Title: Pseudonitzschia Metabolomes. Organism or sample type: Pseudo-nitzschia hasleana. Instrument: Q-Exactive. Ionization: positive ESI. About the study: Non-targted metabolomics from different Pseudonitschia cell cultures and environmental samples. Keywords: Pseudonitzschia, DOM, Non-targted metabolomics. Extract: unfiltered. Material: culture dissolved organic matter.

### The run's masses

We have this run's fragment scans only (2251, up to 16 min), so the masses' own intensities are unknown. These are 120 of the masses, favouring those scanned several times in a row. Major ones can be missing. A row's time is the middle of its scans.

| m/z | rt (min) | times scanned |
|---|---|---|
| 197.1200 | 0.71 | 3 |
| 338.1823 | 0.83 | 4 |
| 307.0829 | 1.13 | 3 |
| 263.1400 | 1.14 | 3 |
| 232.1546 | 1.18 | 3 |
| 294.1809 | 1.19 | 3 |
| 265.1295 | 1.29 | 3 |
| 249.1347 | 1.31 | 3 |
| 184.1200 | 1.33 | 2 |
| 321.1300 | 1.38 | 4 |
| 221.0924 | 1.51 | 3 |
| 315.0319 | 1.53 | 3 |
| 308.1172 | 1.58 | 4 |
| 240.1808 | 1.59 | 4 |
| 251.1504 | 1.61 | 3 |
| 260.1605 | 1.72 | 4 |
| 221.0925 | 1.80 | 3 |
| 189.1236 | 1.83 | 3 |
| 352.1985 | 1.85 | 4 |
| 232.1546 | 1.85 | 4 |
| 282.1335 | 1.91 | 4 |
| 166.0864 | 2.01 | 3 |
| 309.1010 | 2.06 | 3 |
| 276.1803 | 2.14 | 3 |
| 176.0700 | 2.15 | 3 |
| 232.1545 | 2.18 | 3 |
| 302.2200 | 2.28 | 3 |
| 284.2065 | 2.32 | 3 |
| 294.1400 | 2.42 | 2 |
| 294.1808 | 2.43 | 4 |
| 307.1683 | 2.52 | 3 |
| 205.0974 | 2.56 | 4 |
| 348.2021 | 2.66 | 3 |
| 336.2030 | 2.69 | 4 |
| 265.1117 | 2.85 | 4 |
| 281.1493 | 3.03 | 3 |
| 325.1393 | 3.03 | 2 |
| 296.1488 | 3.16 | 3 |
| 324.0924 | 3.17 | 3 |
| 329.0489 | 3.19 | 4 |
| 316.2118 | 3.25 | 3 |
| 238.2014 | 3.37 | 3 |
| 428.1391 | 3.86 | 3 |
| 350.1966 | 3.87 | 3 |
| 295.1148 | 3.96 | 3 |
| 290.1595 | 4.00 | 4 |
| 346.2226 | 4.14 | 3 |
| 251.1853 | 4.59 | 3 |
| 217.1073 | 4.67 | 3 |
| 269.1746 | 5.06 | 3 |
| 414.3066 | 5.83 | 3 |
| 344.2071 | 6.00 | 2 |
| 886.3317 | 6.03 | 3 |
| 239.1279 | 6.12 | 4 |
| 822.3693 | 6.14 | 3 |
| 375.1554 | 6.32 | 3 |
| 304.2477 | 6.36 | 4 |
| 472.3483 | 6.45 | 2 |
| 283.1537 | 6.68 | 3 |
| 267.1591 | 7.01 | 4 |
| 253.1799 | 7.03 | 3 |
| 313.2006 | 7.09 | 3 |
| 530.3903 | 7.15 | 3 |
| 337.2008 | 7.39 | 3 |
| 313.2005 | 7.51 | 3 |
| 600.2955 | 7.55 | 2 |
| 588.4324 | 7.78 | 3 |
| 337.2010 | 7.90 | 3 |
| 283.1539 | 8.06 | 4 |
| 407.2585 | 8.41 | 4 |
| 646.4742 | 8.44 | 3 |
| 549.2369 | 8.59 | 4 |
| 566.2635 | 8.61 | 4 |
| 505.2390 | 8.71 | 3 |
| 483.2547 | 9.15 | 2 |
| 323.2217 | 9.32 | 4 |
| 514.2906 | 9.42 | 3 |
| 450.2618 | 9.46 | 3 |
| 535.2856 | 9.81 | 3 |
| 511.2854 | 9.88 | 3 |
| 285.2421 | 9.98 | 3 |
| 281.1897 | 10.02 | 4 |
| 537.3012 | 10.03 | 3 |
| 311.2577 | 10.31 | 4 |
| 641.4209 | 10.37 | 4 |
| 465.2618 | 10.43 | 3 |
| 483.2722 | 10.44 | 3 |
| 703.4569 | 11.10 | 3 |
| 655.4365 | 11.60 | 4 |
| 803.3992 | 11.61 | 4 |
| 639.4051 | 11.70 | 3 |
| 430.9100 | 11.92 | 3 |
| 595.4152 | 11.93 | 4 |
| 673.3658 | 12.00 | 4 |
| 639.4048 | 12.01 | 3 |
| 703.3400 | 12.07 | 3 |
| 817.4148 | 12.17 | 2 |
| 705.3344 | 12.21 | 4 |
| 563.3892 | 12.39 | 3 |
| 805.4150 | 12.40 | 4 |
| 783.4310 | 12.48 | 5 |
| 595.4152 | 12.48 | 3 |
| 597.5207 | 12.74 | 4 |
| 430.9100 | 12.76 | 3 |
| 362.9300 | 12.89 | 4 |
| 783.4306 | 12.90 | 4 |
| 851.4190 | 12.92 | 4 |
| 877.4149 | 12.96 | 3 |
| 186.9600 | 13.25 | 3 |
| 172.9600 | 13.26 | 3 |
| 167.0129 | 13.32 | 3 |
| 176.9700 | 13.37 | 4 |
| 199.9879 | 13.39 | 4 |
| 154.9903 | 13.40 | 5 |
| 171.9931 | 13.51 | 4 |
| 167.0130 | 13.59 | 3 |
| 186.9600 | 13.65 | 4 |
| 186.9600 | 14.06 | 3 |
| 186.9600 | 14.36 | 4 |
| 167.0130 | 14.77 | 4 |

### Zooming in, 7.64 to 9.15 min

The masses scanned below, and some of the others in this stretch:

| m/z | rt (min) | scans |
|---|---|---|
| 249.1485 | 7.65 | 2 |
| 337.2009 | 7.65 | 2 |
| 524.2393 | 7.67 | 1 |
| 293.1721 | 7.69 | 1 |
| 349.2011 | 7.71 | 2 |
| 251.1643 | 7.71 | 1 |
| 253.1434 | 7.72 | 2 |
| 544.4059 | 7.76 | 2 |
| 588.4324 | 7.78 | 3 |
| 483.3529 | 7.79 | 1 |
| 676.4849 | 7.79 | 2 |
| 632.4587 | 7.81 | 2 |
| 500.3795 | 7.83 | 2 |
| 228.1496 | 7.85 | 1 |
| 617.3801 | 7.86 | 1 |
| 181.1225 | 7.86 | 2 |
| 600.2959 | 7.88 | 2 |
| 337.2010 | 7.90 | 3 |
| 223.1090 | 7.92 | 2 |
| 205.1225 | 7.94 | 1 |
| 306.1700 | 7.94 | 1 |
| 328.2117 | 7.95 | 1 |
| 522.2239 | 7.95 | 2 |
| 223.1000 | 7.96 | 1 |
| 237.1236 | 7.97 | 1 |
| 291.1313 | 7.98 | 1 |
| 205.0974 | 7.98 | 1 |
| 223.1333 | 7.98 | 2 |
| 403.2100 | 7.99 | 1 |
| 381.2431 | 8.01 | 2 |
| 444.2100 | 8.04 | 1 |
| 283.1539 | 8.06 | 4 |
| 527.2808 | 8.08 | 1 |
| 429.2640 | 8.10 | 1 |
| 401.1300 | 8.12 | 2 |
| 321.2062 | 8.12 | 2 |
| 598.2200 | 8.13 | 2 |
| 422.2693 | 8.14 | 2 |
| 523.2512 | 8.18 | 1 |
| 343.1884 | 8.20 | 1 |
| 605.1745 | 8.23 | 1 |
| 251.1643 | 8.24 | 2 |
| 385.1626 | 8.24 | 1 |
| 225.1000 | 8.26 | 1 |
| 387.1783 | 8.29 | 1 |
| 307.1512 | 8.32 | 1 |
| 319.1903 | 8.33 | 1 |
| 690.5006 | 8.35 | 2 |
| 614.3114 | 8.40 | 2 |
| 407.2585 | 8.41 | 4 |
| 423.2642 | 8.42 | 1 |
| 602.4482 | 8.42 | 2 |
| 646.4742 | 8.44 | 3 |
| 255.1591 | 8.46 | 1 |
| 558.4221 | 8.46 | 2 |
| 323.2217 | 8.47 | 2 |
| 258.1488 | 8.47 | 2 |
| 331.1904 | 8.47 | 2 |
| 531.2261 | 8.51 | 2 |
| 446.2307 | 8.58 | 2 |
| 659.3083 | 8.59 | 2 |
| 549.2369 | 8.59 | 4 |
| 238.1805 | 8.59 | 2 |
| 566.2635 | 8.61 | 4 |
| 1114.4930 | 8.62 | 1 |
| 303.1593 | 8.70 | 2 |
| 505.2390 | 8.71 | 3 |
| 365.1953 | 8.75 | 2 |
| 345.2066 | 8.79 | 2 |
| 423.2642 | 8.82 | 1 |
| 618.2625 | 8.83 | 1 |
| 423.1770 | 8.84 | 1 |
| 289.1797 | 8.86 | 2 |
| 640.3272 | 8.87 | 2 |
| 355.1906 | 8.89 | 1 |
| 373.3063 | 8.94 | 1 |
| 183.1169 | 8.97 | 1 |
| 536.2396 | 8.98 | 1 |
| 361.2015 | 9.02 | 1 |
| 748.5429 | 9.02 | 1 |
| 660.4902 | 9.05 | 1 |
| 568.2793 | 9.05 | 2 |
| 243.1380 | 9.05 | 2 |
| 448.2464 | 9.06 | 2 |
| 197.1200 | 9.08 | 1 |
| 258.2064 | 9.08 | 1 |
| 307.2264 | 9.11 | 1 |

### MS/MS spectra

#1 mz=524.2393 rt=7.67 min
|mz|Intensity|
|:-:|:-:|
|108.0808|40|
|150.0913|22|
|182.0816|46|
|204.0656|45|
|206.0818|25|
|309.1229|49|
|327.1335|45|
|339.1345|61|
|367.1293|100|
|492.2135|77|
Likely formula C28H33N3O7 ([M+H]+, ion C28H34N3O7+).
Peaks:
  108.0808 C7H10N+
  150.0913 C9H12NO+
  182.0816 C9H12NO3+
  204.0656 C11H10NO3+
  206.0818 C11H12NO3+
  309.1229 C18H17N2O3+
  327.1335 C18H19N2O4+
  339.1345 C19H19N2O4+
  367.1293 C20H19N2O5+
  492.2135 C27H30N3O6+ (loss of CH4O)

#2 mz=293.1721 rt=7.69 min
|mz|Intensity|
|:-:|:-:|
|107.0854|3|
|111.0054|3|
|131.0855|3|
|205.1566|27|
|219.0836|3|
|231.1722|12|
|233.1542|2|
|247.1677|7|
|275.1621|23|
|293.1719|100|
Likely formula C15H26O4 ([M+Na]+, ion C15H26NaO4+).
Peaks:
  107.0854 C8H11+
  111.0054 C3H4NaO3+
  131.0855 C10H11+
  205.1566 C12H22NaO+ (loss of C3H4O3)
  231.1722 C14H24NaO+ (loss of CH2O3)
  233.1542 C15H21O2+
  247.1677 C14H24NaO2+ (loss of CH2O2)
  275.1621 C15H24NaO3+ (loss of H2O)
  293.1719 precursor

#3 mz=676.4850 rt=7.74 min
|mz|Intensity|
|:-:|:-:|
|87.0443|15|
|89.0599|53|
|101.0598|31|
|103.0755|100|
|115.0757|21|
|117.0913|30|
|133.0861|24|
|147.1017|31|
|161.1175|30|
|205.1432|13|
Likely formula C32H66O13 ([M+NH4]+, ion C32H70NO13+).
Peaks:
  87.0443 C4H7O2+
  89.0599 C4H9O2+
  101.0598 C5H9O2+
  103.0755 C5H11O2+
  115.0757 C6H11O2+
  117.0913 C6H13O2+
  133.0861 C6H13O3+
  147.1017 C7H15O3+
  161.1175 C8H17O3+
  205.1432 C10H21O4+

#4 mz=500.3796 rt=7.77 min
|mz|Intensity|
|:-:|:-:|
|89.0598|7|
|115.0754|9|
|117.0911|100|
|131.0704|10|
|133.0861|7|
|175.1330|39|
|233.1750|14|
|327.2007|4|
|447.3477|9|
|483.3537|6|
[M+NH4]+ of C24H50O9, probably PPG (8), CC(O)COC(C)COC(C)COC(C)COC(C)COC(C)COC(C)COC(C)CO.
Structure candidates for C24H50O9 [M+NH4]+, most likely first:
  PPG (8), CC(O)COC(C)COC(C)COC(C)COC(C)COC(C)COC(C)COC(C)CO 0.75
  OCCCOCCCOCCCOCCCOCCCOCCCOCCCOCCCO 0.05
  CC(O)COC(C)COC(C)COC(C)COCC(C)OCC(C)OCC(C)OCC(C)O 0.04
  none of these 0.16
Peaks:
  89.0598 C4H9O2+
  115.0754 C6H11O2+
  117.0911 C6H13O2+
  131.0704 C6H11O3+
  133.0861 C6H13O3+
  175.1330 C9H19O3+
  233.1750 C12H25O4+
  327.2007 C14H31O8+
  483.3537 C24H51O9+ (loss of NH3)

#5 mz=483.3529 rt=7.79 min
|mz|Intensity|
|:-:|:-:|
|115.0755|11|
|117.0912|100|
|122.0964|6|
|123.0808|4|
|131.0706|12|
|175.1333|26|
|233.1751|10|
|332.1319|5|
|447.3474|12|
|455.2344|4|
Appears at about the same time as scan 4, and the two masses fit one molecule, C24H50O9, as [M+NH4]+ there and [M+H]+ here. [M+H]+ of C24H50O9; best candidate, uncertain: PPG (8), CC(O)COC(C)COC(C)COC(C)COC(C)COC(C)COC(C)COC(C)CO. Class: Organooxygen compounds.
Structure candidates for C24H50O9 [M+H]+, most likely first:
  PPG (8), CC(O)COC(C)COC(C)COC(C)COC(C)COC(C)COC(C)COC(C)CO 0.60
  CC(O)COC(C)COC(C)COC(C)COCC(C)OCC(C)OCC(C)OCC(C)O 0.06
  OCCCOCCCOCCCOCCCOCCCOCCCOCCCOCCCO 0.06
  none of these 0.28
Peaks:
  115.0755 C6H11O2+
  117.0912 C6H13O2+
  123.0808 C8H11O+
  131.0706 C6H11O3+
  175.1333 C9H19O3+
  233.1751 C12H25O4+

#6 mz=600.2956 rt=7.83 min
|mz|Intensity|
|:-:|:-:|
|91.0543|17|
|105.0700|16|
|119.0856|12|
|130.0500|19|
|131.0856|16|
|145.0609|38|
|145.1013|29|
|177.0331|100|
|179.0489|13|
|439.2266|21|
Ranked ion formulas (unconfirmed): C28H46N3O9S+, score 0.52. Under C28H46N3O9S+: assigned product ions: 439.2266 C22H35N2O5S+, 145.1013 C11H13+, 145.0609 C5H9N2O3+, 131.0856 C10H11+, 130.0500 C5H8NO3+, 119.0856 C9H11+, 105.0700 C8H9+, 91.0543 C7H7+. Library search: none.

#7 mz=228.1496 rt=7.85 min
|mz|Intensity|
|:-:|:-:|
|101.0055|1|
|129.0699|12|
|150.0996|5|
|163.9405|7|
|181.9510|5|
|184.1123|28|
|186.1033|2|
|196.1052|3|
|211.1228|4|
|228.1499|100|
Tentative composition C14H18N3+.
Structure candidates for C14H14N2 [M+NH4]+, most likely first:
  CC(C#N)C1CCC(C#N)c2ccccc21 0.23
  none of these 0.77
Peaks:
  129.0699 C10H9+ (loss of C4H9N3)
  184.1123 C13H14N+ (loss of CH4N2)
  186.1033 C11H12N3+ (loss of C3H6)
  211.1228 C14H15N2+ (loss of NH3)
  228.1499 precursor

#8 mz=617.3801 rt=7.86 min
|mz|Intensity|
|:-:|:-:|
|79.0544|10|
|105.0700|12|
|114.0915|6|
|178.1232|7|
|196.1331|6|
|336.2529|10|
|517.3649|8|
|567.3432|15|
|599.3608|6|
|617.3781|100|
Low-mass fragments fit 114.0915 C6H12NO+, 105.0700 C8H9+, 79.0544 C6H7+. Ranked ion formulas (unconfirmed): C34H53N2O8+, score 0.43. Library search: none.

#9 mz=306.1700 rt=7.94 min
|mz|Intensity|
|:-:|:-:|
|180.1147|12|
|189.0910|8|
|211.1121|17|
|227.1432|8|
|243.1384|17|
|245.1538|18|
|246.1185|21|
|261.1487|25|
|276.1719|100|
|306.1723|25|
Tentative composition C17H24NO4+. The call may need more than this one scan.

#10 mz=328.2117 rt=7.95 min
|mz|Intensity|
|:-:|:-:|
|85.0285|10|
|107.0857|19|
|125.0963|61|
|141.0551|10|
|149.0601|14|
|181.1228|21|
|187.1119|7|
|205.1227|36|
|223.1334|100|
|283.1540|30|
Likely formula C17H26O5 ([M+NH4]+, ion C17H30NO5+).
Peaks:
  85.0285 C4H5O2+
  107.0857 C8H11+
  125.0963 C8H13O+
  141.0551 C7H9O3+
  149.0601 C9H9O2+
  181.1228 C11H17O2+
  223.1334 C13H19O3+
  283.1540 C15H23O5+ (loss of C2H7N)

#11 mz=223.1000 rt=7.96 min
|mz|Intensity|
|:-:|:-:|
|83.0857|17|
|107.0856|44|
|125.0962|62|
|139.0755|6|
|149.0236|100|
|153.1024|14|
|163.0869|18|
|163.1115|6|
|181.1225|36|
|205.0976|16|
Tentative composition C9H19O4S+. The call may need more than this one scan. Much of the strong signal is not assigned to this ion.

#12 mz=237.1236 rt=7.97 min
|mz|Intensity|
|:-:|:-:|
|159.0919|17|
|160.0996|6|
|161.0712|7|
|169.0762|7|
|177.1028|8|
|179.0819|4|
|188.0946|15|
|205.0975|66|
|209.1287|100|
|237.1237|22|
Likely formula C12H16N2O3 ([M+H]+, ion C12H17N2O3+).
Structure candidates for C12H16N2O3 [M+H]+, most likely first:
  COCCN(C)c1ccc2c(c1)NC(=O)C2O 0.07
  8-methoxy-4-(2-methoxyethyl)-1,3-dihydroquinoxalin-2-one, COCCN1CC(=O)Nc2c(OC)cccc21 0.03
  none of these 0.90
Peaks:
  159.0919 C10H11N2+ (loss of C2H6O3)
  161.0712 C9H9N2O+ (loss of C3H8O2)
  169.0762 C11H9N2+
  177.1028 C10H13N2O+ (loss of C2H4O2)
  179.0819 C9H11N2O2+ (loss of C3H6O)
  188.0946 C11H12N2O+•
  205.0975 C11H13N2O2+ (loss of CH4O)
  209.1287 C11H17N2O2+ (loss of CO)
  237.1237 precursor

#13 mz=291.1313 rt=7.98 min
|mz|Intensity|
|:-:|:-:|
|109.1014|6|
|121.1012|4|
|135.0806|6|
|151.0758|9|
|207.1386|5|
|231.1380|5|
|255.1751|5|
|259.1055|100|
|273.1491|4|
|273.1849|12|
Tentative composition C10H19N4O6+. The call may need more than this one scan.

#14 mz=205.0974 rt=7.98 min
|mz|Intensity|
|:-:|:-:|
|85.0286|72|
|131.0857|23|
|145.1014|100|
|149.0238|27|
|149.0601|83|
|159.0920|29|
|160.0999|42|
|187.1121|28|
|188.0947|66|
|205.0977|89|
Ion formula C11H13N2O2+; adduct and structure open.
Peaks:
  85.0286 C4H5O2+
  131.0857 C10H11+ (loss of CH2N2O2)
  149.0601 C9H9O2+ (loss of C2H4N2)
  159.0920 C10H11N2+ (loss of CH2O2)
  160.0999 C10H12N2+•
  188.0947 C11H12N2O+•
  205.0977 precursor

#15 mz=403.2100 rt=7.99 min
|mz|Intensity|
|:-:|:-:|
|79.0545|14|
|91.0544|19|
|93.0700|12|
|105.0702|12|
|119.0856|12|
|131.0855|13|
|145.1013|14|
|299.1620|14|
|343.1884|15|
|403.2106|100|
Tentative composition C21H32NaO6+.
Peaks:
  79.0545 C6H7+
  91.0544 C7H7+
  93.0700 C7H9+
  105.0702 C8H9+
  119.0856 C9H11+
  131.0855 C10H11+
  145.1013 C11H13+
  299.1620 C17H24NaO3+
  343.1884 C19H28NaO4+ (loss of C2H4O2)
  403.2106 precursor

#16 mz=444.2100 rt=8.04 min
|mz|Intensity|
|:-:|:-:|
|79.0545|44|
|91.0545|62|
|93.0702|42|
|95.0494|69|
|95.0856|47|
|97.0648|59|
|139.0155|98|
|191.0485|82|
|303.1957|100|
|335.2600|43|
Low-mass fragments fit 97.0648 C6H9O+, 95.0856 C7H11+, 95.0494 C6H7O+, 93.0702 C7H9+, 91.0545 C7H7+, 79.0545 C6H7+. Formula: undetermined. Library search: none.

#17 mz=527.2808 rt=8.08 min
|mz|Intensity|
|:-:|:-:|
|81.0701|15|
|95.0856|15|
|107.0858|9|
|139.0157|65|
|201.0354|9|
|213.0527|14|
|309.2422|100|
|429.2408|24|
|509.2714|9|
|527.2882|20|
Low-mass fragments fit 107.0858 C8H11+, 95.0856 C7H11+, 81.0701 C6H9+. Ranked ion formulas (unconfirmed): C24H48O8PS+, score 0.09. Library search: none.

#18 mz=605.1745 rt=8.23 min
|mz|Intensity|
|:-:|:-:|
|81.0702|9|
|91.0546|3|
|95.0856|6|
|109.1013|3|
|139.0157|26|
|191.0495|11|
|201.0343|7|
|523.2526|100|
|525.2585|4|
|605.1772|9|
Low-mass fragments fit 95.0856 C7H11+, 81.0702 C6H9+. Formula: undetermined. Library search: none.

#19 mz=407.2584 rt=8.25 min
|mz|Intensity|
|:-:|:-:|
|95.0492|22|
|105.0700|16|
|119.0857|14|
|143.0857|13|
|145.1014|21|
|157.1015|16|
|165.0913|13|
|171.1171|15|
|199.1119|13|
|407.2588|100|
Tentative composition C27H35O3+.
Peaks:
  95.0492 C6H7O+
  105.0700 C8H9+
  119.0857 C9H11+
  143.0857 C11H11+
  145.1014 C11H13+
  157.1015 C12H13+
  165.0913 C10H13O2+
  171.1171 C13H15+
  199.1119 C14H15O+
  407.2588 precursor

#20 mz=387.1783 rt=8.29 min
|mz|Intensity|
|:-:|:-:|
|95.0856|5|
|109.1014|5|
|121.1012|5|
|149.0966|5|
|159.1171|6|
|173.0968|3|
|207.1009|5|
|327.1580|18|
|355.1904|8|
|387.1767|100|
Likely formula C20H28O6 ([M+Na]+, ion C20H28NaO6+).
Structure candidates for C20H28O6 [M+Na]+, most likely first:
  Terpentecin, CC1=CCCC2C1(C)C(=O)C(O)C(C)C2(C)CC(O)C1(C(=O)C=O)CO1 0.07
  Amarolide, CC1CC(O)C(=O)C2(C)C1CC1OC(=O)CC3C(C)C(=O)C(O)C2C13C 0.05
  CC1(C)C2CC(=O)C3(CC(=O)C4(OO)C(CC5CC4C5(C)C)OO3)C1C2 0.04
  none of these 0.84
Peaks:
  95.0856 C7H11+
  109.1014 C8H13+
  121.1012 C9H13+
  149.0966 C10H13O+
  159.1171 C12H15+
  173.0968 C12H13O+
  207.1009 C12H15O3+
  327.1580 C18H24NaO4+ (loss of C2H4O2)
  387.1767 precursor

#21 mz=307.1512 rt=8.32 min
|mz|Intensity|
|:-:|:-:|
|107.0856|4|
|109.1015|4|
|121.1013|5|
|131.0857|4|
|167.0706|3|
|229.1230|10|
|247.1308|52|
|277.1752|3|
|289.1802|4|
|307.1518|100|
Likely formula C15H24O5 ([M+Na]+, ion C15H24NaO5+).
Peaks:
  107.0856 C8H11+
  109.1015 C8H13+
  121.1013 C9H13+
  131.0857 C10H11+
  167.0706 C9H11O3+
  229.1230 C15H17O2+
  247.1308 C13H20NaO3+ (loss of C2H4O2)
  307.1518 precursor

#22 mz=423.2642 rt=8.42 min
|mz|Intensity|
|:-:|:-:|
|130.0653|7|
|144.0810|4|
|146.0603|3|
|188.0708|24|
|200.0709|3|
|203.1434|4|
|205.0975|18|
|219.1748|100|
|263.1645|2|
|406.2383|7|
Ion formula C26H35N2O3+; adduct and structure open.
Peaks:
  130.0653 C9H8N+
  188.0708 C11H10NO2+
  203.1434 C14H19O+
  205.0975 C11H13N2O2+
  219.1748 C15H23O+
  406.2383 C26H32NO3+ (loss of NH3)

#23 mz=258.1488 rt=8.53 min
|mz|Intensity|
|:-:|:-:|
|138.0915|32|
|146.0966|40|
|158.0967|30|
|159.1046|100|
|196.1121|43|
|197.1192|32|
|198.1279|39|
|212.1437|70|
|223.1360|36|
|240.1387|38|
Ion formula C16H20NO2+; adduct and structure open.
Peaks:
  138.0915 C8H12NO+
  146.0966 C10H12N+
  158.0967 C11H12N+
  159.1046 C11H13N+•
  196.1121 C14H14N+ (loss of C2H6O2)
  197.1192 C14H15N+•
  198.1279 C14H16N+ (loss of C2H4O2)
  212.1437 C15H18N+ (loss of CH2O2)
  223.1360 C16H17N+•
  240.1387 C16H18NO+ (loss of H2O)

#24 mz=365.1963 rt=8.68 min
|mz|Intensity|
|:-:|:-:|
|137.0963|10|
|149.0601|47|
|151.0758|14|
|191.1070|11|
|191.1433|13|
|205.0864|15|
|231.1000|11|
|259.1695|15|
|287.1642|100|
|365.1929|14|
Likely formula C20H28O6 ([M+H]+, ion C20H29O6+).
Structure candidates for C20H28O6 [M+H]+, most likely first:
  CC(=O)OC1CCC(C)(C)C2(O)C(O)C3C(=O)C4=C(CC3CC12)OCC4 0.10
  COC(=O)C1(C)CCCC2(C)C1CCC1(O)OC12CCC1=CCOC1=O 0.04
  none of these 0.86
Peaks:
  137.0963 C9H13O+
  149.0601 C9H9O2+
  151.0758 C9H11O2+
  191.1070 C12H15O2+
  191.1433 C13H19O+
  205.0864 C12H13O3+
  259.1695 C17H23O2+
  287.1642 C18H23O3+ (loss of C2H6O3)
  365.1929 precursor

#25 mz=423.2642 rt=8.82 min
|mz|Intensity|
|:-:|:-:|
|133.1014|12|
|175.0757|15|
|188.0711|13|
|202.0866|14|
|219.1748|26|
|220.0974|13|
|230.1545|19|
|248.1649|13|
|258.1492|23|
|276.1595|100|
Formula only (level 4): C26H34N2O3, [M+H]+.
Peaks:
  133.1014 C10H13+
  175.0757 C11H11O2+
  188.0711 C11H10NO2+
  202.0866 C12H12NO2+
  219.1748 C15H23O+
  220.0974 C12H14NO3+
  230.1545 C15H20NO+
  248.1649 C15H22NO2+
  258.1492 C16H20NO2+
  276.1595 C16H22NO3+

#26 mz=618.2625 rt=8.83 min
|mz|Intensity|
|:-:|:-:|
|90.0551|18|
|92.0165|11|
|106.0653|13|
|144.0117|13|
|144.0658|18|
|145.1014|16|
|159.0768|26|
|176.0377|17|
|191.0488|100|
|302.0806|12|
Low-mass fragments fit 159.0768 C6H11N2O3+, 145.1014 C11H13+, 144.0658 C6H10NO3+, 106.0653 C7H8N+, 90.0551 C3H8NO2+. Formula: undetermined. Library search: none.

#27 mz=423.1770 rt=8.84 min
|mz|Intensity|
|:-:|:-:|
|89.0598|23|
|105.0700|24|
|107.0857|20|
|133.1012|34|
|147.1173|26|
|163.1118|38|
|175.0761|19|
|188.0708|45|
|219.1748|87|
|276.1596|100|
Low-mass fragments fit 163.1118 C11H15O+, 147.1173 C11H15+, 133.1012 C10H13+, 107.0857 C8H11+, 105.0700 C8H9+, 89.0598 C4H9O2+. Ranked ion formulas (unconfirmed): C20H27N2O8+, score 0.31. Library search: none.

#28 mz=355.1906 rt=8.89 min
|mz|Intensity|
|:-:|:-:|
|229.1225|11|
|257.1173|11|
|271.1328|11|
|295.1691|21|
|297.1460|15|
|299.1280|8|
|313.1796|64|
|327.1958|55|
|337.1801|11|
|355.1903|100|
Ion formula C22H27O4+; adduct and structure open.
Peaks:
  229.1225 C15H17O2+
  257.1173 C16H17O3+ (loss of C6H10O)
  271.1328 C17H19O3+ (loss of C5H8O)
  295.1691 C20H23O2+ (loss of C2H4O2)
  299.1280 C18H19O4+ (loss of C4H8)
  313.1796 C20H25O3+ (loss of C2H2O)
  327.1958 C21H27O3+ (loss of CO)
  337.1801 C22H25O3+ (loss of H2O)
  355.1903 precursor

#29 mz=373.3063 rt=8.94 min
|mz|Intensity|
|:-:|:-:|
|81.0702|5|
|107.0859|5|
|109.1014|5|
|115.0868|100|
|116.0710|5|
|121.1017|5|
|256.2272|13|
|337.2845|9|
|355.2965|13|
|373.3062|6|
Likely formula C20H40N2O4 ([M+H]+, ion C20H41N2O4+). Class: Carboxylic acids and derivatives.
Peaks:
  81.0702 C6H9+
  107.0859 C8H11+
  109.1014 C8H13+
  115.0868 C5H11N2O+
  116.0710 C5H10NO2+
  121.1017 C9H13+
  256.2272 C15H30NO2+
  337.2845 C20H37N2O2+ (loss of 2 H2O)
  355.2965 C20H39N2O3+ (loss of H2O)
  373.3062 precursor

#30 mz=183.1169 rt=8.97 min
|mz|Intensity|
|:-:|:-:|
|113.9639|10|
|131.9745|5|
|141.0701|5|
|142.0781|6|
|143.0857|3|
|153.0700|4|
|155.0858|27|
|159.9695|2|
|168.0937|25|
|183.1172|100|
Tentative composition C14H15+. Possibly formed in the source.
Peaks:
  141.0701 C11H9+ (loss of C3H6)
  142.0781 C11H10+•
  143.0857 C11H11+ (loss of C3H4)
  153.0700 C12H9+ (loss of C2H6)
  155.0858 C12H11+ (loss of C2H4)
  168.0937 C13H12+•
  183.1172 precursor

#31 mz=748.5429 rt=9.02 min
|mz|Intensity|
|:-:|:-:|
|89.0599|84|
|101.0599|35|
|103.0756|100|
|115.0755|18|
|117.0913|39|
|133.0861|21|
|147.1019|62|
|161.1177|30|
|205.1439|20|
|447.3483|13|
Likely formula C36H74O14 ([M+NH4]+, ion C36H78NO14+).
Peaks:
  89.0599 C4H9O2+
  101.0599 C5H9O2+
  103.0756 C5H11O2+
  115.0755 C6H11O2+
  117.0913 C6H13O2+
  133.0861 C6H13O3+
  147.1019 C7H15O3+
  161.1177 C8H17O3+
  205.1439 C10H21O4+

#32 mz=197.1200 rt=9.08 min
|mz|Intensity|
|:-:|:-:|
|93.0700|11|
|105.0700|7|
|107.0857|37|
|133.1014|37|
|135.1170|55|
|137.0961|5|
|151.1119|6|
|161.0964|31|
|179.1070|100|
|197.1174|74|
Likely formula C11H16O3 ([M+H]+, ion C11H17O3+).
Structure candidates for C11H16O3 [M+H]+, most likely first:
  Loliolide, CC1(C)CC(O)CC2(C)OC(=O)C=C12 0.29
  none of these 0.71
Peaks:
  93.0700 C7H9+
  105.0700 C8H9+ (loss of C3H8O3)
  107.0857 C8H11+ (loss of C3H6O3)
  133.1014 C10H13+ (loss of CH2O2 + H2O)
  135.1170 C10H15+ (loss of CH2O3)
  137.0961 C9H13O+ (loss of C2H4O2)
  151.1119 C10H15O+ (loss of CH2O2)
  161.0964 C11H13O+ (loss of 2 H2O)
  179.1070 C11H15O2+ (loss of H2O)
  197.1174 precursor

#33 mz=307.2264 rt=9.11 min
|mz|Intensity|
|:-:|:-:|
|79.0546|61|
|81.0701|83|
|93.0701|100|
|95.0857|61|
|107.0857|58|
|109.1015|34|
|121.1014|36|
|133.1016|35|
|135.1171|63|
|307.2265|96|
Ion formula C19H31O3+; adduct and structure open.
Peaks:
  79.0546 C6H7+
  81.0701 C6H9+
  93.0701 C7H9+
  95.0857 C7H11+
  107.0857 C8H11+
  109.1015 C8H13+
  121.1014 C9H13+
  133.1016 C10H13+
  135.1171 C10H15+
  307.2265 precursor

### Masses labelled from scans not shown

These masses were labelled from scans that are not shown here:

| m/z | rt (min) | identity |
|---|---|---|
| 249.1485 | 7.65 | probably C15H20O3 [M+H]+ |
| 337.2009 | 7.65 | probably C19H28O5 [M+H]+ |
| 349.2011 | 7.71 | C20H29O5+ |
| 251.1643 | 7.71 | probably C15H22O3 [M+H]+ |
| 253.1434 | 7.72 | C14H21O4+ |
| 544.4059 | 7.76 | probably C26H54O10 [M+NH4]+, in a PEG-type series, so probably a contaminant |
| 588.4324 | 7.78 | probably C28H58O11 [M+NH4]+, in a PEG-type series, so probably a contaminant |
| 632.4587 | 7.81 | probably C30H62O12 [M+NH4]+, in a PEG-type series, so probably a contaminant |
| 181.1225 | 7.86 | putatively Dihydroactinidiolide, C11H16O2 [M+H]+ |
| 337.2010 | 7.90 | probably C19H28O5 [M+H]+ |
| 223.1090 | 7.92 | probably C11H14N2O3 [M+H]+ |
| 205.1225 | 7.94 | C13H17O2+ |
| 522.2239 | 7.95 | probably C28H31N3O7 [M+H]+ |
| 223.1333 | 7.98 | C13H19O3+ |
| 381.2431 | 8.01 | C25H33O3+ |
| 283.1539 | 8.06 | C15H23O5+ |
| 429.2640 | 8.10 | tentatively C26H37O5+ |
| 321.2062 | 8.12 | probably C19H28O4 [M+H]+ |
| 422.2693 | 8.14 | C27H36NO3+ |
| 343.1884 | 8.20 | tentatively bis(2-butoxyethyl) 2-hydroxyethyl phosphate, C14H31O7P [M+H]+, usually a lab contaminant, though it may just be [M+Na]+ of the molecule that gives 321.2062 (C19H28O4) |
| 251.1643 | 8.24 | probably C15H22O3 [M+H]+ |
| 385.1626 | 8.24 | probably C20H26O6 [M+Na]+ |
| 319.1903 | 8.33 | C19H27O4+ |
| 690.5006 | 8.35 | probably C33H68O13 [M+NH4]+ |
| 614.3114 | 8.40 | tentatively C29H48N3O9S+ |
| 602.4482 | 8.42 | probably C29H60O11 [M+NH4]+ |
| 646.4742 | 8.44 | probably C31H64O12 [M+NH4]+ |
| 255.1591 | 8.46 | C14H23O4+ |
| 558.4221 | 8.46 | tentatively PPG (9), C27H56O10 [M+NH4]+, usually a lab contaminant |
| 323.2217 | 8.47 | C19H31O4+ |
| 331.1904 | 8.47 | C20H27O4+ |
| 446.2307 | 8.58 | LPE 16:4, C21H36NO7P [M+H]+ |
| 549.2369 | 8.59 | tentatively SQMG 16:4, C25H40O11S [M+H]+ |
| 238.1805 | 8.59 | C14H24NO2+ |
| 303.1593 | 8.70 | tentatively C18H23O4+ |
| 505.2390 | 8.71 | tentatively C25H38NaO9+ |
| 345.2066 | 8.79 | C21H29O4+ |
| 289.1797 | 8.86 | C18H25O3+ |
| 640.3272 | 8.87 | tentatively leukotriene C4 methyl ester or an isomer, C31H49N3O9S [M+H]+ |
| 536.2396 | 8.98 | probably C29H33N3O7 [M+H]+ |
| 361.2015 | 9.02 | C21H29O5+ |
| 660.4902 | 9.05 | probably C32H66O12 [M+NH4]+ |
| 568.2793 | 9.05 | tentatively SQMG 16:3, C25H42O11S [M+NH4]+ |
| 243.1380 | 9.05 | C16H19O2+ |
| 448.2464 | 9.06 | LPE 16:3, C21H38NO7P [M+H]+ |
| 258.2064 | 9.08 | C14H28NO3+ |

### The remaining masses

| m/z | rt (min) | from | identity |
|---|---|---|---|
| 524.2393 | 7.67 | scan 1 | probably C28H33N3O7 [M+H]+ |
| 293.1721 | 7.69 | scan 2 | probably C15H26O4 [M+Na]+ |
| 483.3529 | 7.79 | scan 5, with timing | probably [M+H]+ of the molecule that gives 500.3795 (likely PPG (8)), usually a lab contaminant |
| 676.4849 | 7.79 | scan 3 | probably C32H66O13 [M+NH4]+, in a PEG-type series, so probably a contaminant |
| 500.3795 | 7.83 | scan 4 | likely PPG (8), C24H50O9 [M+NH4]+, usually a lab contaminant |
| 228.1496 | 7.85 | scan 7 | tentatively C14H18N3+ |
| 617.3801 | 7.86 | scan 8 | not assigned |
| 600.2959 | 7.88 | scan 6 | not assigned |
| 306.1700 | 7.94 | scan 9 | tentatively C17H24NO4+ |
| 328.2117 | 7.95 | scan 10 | probably C17H26O5 [M+NH4]+ |
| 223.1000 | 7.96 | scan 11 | tentatively C9H19O4S+ (the spectrum may be mixed) |
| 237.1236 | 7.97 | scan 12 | probably C12H16N2O3 [M+H]+ |
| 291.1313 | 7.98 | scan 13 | tentatively C10H19N4O6+ |
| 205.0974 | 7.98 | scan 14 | C11H13N2O2+ |
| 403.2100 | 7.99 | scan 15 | tentatively C21H32NaO6+ |
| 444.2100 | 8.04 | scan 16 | not assigned |
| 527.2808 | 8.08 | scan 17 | not assigned |
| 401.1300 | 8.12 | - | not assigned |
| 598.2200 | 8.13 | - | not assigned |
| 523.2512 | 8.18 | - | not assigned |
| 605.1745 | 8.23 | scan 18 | not assigned |
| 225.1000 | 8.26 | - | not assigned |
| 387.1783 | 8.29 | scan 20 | probably C20H28O6 [M+Na]+ |
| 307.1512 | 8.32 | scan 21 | probably C15H24O5 [M+Na]+ |
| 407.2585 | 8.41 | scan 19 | tentatively C27H35O3+ |
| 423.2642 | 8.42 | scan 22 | C26H35N2O3+ |
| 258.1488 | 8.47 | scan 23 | C16H20NO2+ |
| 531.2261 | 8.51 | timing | probably [M+H-H2O]+ of the molecule that gives 549.2369 (tentatively SQMG 16:4) |
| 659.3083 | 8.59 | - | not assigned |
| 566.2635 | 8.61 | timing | probably [M+NH4]+ of the molecule that gives 549.2369 (tentatively SQMG 16:4) |
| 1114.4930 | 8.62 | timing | probably [2M+NH4]+ of the molecule that gives 549.2369 (tentatively SQMG 16:4) |
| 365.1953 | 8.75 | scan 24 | probably C20H28O6 [M+H]+ |
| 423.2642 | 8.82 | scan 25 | probably C26H34N2O3 [M+H]+ |
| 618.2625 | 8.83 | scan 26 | not assigned |
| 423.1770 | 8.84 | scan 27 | not assigned |
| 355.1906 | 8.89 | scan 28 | C22H27O4+ |
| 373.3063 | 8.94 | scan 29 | probably C20H40N2O4 [M+H]+ |
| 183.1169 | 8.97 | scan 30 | tentatively C14H15+ |
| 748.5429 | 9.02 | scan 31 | probably C36H74O14 [M+NH4]+ |
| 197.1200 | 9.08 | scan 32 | probably C11H16O3 [M+H]+ |
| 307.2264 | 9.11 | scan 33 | C19H31O3+ |

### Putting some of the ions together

- At 7.83 min, 2 masses probably come from one molecule, likely PPG (8) (C24H50O9), usually a lab contaminant: 500.3795 [M+NH4]+ and 483.3529 [M+H]+.
- At 8.59 min, 4 masses probably come from one molecule, tentatively SQMG 16:4 (C25H40O11S): 549.2369 [M+H]+, 566.2635 [M+NH4]+, 531.2261 [M+H-H2O]+ and 1114.4930 [2M+NH4]+.